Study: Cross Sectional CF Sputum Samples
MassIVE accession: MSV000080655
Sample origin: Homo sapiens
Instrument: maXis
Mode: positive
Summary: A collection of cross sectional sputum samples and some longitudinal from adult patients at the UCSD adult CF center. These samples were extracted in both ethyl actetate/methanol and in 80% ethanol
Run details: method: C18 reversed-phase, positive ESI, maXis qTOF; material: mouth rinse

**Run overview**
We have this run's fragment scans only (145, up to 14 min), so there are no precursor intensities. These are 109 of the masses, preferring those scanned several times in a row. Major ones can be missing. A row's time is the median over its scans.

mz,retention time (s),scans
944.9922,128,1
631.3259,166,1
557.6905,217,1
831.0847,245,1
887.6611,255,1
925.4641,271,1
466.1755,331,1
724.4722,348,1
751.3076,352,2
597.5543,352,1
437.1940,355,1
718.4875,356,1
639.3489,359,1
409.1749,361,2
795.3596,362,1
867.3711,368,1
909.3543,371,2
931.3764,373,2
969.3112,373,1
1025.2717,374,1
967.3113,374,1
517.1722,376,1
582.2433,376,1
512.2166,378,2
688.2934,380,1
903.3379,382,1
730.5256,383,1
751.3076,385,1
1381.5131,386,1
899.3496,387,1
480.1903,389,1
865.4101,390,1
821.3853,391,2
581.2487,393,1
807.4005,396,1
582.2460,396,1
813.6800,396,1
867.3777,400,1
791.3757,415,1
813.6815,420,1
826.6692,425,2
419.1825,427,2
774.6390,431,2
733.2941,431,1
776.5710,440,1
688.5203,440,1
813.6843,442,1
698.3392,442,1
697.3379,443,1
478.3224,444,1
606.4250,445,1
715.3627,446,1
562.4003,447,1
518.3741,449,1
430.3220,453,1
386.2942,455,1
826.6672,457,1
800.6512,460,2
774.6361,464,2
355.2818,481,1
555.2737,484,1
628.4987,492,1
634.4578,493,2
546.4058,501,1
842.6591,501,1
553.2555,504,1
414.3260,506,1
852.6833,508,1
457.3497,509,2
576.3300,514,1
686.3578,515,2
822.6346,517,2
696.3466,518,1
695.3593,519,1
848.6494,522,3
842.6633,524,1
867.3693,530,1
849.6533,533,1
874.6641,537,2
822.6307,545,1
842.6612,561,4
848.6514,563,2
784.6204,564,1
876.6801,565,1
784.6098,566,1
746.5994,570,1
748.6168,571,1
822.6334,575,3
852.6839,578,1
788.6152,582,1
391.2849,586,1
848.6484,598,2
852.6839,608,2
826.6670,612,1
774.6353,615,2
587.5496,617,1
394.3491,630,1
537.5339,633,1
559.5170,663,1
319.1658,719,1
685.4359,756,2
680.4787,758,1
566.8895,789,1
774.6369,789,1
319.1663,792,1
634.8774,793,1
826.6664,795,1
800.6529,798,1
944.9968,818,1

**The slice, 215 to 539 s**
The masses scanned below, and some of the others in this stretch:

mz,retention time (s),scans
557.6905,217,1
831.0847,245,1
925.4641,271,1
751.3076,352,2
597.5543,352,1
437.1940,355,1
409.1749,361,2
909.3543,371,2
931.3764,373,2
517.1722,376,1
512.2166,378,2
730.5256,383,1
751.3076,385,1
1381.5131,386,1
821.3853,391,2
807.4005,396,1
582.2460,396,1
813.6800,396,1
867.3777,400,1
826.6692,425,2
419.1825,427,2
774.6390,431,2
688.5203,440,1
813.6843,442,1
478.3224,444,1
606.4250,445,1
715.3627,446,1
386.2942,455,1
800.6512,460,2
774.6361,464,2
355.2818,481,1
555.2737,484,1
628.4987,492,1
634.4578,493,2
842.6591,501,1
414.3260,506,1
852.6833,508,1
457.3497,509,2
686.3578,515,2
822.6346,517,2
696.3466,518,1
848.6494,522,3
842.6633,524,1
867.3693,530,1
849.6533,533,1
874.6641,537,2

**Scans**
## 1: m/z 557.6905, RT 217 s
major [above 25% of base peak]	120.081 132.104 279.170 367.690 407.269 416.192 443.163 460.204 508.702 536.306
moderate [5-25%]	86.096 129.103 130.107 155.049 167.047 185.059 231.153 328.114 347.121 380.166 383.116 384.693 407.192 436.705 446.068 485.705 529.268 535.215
Low-mass fragments fit 129.103 C6H13N2O+, 120.081 C8H10N+, 86.096 C5H12N+. No confident formula. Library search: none.

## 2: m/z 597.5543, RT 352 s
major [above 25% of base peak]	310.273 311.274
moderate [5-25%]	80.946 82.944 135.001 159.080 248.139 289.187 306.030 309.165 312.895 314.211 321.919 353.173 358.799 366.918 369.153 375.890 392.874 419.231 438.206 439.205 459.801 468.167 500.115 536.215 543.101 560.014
Tentative formulas, best first: C36H73N2O4+ 0.32. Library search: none.

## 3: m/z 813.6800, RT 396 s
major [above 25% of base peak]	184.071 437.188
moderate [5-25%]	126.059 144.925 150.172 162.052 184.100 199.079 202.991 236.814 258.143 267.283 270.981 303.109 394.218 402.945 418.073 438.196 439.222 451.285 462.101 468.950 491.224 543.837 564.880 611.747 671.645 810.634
Ion formula probably C47H94N2O6P+. This scan alone may not settle the call.

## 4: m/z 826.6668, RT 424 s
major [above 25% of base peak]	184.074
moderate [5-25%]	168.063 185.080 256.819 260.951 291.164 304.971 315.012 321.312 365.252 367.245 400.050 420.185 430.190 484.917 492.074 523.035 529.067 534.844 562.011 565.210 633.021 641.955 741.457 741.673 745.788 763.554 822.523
ether phosphatidylcholine; PC O-40:3; C48H92NO7P; [M+H]+. Sum composition; the individual chains are not resolved.
Peak formulas, by exact mass: 184.074: C5H15NO4P+

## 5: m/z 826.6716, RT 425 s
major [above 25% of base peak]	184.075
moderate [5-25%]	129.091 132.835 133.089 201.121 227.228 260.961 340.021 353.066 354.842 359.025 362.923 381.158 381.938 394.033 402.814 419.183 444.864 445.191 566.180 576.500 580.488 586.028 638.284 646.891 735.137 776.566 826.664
Level 3: PC O-40:3 | C48H92NO7P | [M+H]+.
Peak formulas, by exact mass: 129.091: C7H13O2+; 133.089: C9H11N+•; 184.075: C12H10NO+; 576.500: C36H66NO4+; 580.488: C35H67NO3P+; 826.664: C48H93NO7P+ precursor

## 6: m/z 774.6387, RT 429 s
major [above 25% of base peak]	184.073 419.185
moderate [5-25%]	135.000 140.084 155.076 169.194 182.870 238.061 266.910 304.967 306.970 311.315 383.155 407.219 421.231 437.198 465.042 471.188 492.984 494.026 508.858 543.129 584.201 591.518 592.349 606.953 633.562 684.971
[M+H]+ of PC O-36:1, C44H88NO7P (rule-based lipid annotation). Sum composition; the individual chains are not resolved.
Peak formulas, by exact mass: 169.194: C12H25+; 184.073: C5H15NO4P+

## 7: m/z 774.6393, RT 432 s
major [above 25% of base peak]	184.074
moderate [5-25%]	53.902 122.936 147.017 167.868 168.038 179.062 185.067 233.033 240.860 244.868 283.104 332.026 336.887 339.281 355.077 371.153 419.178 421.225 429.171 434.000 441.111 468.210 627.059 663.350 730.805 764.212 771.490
ether phosphatidylcholine; PC O-36:1; C44H88NO7P; [M+H]+. Only the total of carbons and double bonds is known.
Peak formulas, by exact mass: 184.074: C5H15NO4P+; 185.067: C8H11NO4+•

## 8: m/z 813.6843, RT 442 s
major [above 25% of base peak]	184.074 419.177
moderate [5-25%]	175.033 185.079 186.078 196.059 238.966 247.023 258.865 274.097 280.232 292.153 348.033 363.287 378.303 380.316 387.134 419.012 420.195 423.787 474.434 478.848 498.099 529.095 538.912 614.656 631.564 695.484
[M+H]+ of SM 42:2;O2, C47H93N2O6P (rule-based lipid annotation).
Peak formulas, by exact mass: 184.074: C5H15NO4P+; 380.316: C23H42NO3+; 614.656: C43H84N+

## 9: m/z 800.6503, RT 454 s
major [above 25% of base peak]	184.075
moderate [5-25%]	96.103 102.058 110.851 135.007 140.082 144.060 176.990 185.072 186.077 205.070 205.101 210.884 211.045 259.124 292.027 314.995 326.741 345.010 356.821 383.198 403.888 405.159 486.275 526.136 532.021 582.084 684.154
Lipid: PC O-38:2 (C46H90NO7P, [M+H]+).
Peak formulas, by exact mass: 184.075: C12H10NO+; 205.101: C16H13+

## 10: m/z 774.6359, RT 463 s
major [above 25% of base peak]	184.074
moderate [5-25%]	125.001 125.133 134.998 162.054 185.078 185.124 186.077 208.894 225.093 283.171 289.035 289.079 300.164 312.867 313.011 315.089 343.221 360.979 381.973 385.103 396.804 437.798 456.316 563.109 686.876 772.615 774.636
Level 3: PC O-36:1 | C44H88NO7P | [M+H]+. Sum composition; the individual chains are not resolved.
Peak formulas, by exact mass: 125.133: C9H17+; 162.054: C9H8NO2+; 184.074: C5H15NO4P+; 283.171: C19H23O2+; 774.636: C44H89NO7P+ precursor

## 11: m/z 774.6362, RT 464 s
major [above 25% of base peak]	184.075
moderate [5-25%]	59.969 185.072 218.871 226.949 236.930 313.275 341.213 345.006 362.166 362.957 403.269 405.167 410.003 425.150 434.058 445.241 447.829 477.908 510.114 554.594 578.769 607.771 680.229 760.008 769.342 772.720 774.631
Level 3: PC O-36:1 | C44H88NO7P | [M+H]+.
Peak formulas, by exact mass: 184.075: C12H10NO+; 313.275: C19H37O3+; 774.631: C44H89NO7P+ precursor

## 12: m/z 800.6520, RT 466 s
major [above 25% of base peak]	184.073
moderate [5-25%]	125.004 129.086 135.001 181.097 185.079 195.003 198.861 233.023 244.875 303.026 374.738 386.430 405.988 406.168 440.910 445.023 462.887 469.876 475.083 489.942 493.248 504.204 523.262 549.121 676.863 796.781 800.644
[M+H]+ of PC O-38:2, C46H90NO7P (rule-based lipid annotation).
Peak formulas, by exact mass: 184.073: C5H15NO4P+; 800.644: C46H91NO7P+ precursor

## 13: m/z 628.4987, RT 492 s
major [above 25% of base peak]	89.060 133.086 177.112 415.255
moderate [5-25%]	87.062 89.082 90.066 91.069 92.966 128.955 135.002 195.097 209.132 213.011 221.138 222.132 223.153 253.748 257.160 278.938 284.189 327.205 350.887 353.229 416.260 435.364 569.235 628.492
C32H70NO10+; most likely C32H66O10 as [M+NH4]+. No structure assigned. Class: Organooxygen compounds.
Peak formulas, by exact mass: 89.060: C4H9O2+; 133.086: C6H13O3+; 177.112: C8H17O4+; 209.132: C16H17+; 221.138: C10H21O5+; 222.132: C9H20NO5+; 223.153: C10H23O5+; 415.255: C18H39O10+
Structure candidates for C32H66O10 [M+NH4]+, most likely first: CCCCCCCCCCCCCCOCCOCCOCCOCCOCCOCCOCCOCCOCCO, p=45%; other, p=55%

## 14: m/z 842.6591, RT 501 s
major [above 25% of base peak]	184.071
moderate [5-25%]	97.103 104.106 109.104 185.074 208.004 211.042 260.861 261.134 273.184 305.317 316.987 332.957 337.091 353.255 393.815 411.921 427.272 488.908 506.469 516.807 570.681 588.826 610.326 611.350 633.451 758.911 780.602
Ion formula probably C48H93NO8P+.

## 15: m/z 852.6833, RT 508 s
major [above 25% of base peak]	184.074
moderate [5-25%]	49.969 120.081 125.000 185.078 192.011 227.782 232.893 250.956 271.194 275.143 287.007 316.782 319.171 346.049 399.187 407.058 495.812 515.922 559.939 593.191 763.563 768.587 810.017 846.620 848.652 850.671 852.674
ether phosphatidylcholine; PC O-42:4; C50H94NO7P; [M+H]+. Only the total of carbons and double bonds is known.
Peak formulas, by exact mass: 120.081: C8H10N+; 125.000: C2H6O4P+; 184.074: C5H15NO4P+; 275.143: C20H19O+; 319.171: C22H23O2+; 768.587: C44H83NO7P+ (loss of C6H12)

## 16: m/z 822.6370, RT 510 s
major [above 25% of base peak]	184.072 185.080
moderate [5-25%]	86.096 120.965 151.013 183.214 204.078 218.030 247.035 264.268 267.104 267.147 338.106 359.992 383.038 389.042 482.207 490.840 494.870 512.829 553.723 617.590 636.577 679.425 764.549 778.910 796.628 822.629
Lipid: PC O-40:5 (C48H88NO7P, [M+H]+).
Peak formulas, by exact mass: 86.096: C5H12N+; 184.072: C5H15NO4P+; 185.080: C9H13O4+; 204.078: C8H15NO3P+; 247.035: C9H12O6P+; 264.268: C18H34N+; 822.629: C48H89NO7P+ precursor

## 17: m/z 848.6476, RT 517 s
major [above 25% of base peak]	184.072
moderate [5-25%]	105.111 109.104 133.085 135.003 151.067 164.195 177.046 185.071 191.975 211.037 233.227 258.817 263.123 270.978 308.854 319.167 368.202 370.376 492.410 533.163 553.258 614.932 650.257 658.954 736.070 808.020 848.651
ether phosphatidylcholine; PC O-42:6; C50H90NO7P; [M+H]+.
Peak formulas, by exact mass: 184.072: C5H15NO4P+; 211.037: C6H12O6P+; 233.227: C17H29+; 319.167: C15H28O5P+; 368.202: C26H26NO+; 848.651: C50H91NO7P+ precursor

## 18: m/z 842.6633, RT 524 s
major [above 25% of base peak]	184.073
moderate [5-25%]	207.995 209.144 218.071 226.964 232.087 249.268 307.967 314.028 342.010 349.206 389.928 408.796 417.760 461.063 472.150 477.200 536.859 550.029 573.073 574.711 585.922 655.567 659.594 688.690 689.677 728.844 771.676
Lipid: PC 40:2 (C48H92NO8P, [M+H]+).
Peak formulas, by exact mass: 184.073: C5H15NO4P+; 659.594: C43H79O4+

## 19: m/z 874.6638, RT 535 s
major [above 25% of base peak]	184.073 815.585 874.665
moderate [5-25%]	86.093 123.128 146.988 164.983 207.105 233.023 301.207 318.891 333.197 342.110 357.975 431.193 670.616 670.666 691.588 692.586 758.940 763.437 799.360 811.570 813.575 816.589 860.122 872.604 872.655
ether phosphatidylcholine; PC O-44:7; C52H92NO7P; [M+H]+.
Peak formulas, by exact mass: 184.073: C5H15NO4P+; 670.616: C44H80NO3+; 816.589: C48H83NO7P+ (loss of C4H10); 874.665: C52H93NO7P+ precursor

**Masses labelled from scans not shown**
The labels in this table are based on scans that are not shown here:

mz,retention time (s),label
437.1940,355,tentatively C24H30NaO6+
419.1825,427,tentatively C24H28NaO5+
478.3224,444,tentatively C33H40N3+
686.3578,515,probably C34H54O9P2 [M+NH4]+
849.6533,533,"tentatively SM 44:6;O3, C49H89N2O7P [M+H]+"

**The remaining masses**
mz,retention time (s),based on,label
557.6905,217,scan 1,unknown
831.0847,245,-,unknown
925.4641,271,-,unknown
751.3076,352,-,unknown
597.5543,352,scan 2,unknown
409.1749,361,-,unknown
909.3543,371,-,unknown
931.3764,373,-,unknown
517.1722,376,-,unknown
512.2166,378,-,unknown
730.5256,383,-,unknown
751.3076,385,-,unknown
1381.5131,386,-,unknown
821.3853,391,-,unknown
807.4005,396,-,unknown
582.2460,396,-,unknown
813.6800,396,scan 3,tentatively C47H94N2O6P+
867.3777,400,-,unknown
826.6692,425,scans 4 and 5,"PC O-40:3, C48H92NO7P [M+H]+"
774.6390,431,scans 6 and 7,"PC O-36:1, C44H88NO7P [M+H]+"
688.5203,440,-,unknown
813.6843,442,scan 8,"SM 42:2;O2, C47H93N2O6P [M+H]+"
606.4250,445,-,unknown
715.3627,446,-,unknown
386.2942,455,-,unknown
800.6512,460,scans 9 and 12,"PC O-38:2, C46H90NO7P [M+H]+"
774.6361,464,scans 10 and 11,"PC O-36:1, C44H88NO7P [M+H]+"
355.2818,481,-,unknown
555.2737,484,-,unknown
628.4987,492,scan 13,probably C32H66O10 [M+NH4]+
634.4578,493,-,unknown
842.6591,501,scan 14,tentatively C48H93NO8P+
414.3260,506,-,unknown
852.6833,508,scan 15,"PC O-42:4, C50H94NO7P [M+H]+"
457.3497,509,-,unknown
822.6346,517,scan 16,"PC O-40:5, C48H88NO7P [M+H]+"
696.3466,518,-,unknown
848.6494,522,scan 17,"PC O-42:6, C50H90NO7P [M+H]+"
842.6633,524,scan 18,"PC 40:2, C48H92NO8P [M+H]+"
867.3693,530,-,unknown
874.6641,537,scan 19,"PC O-44:7, C52H92NO7P [M+H]+"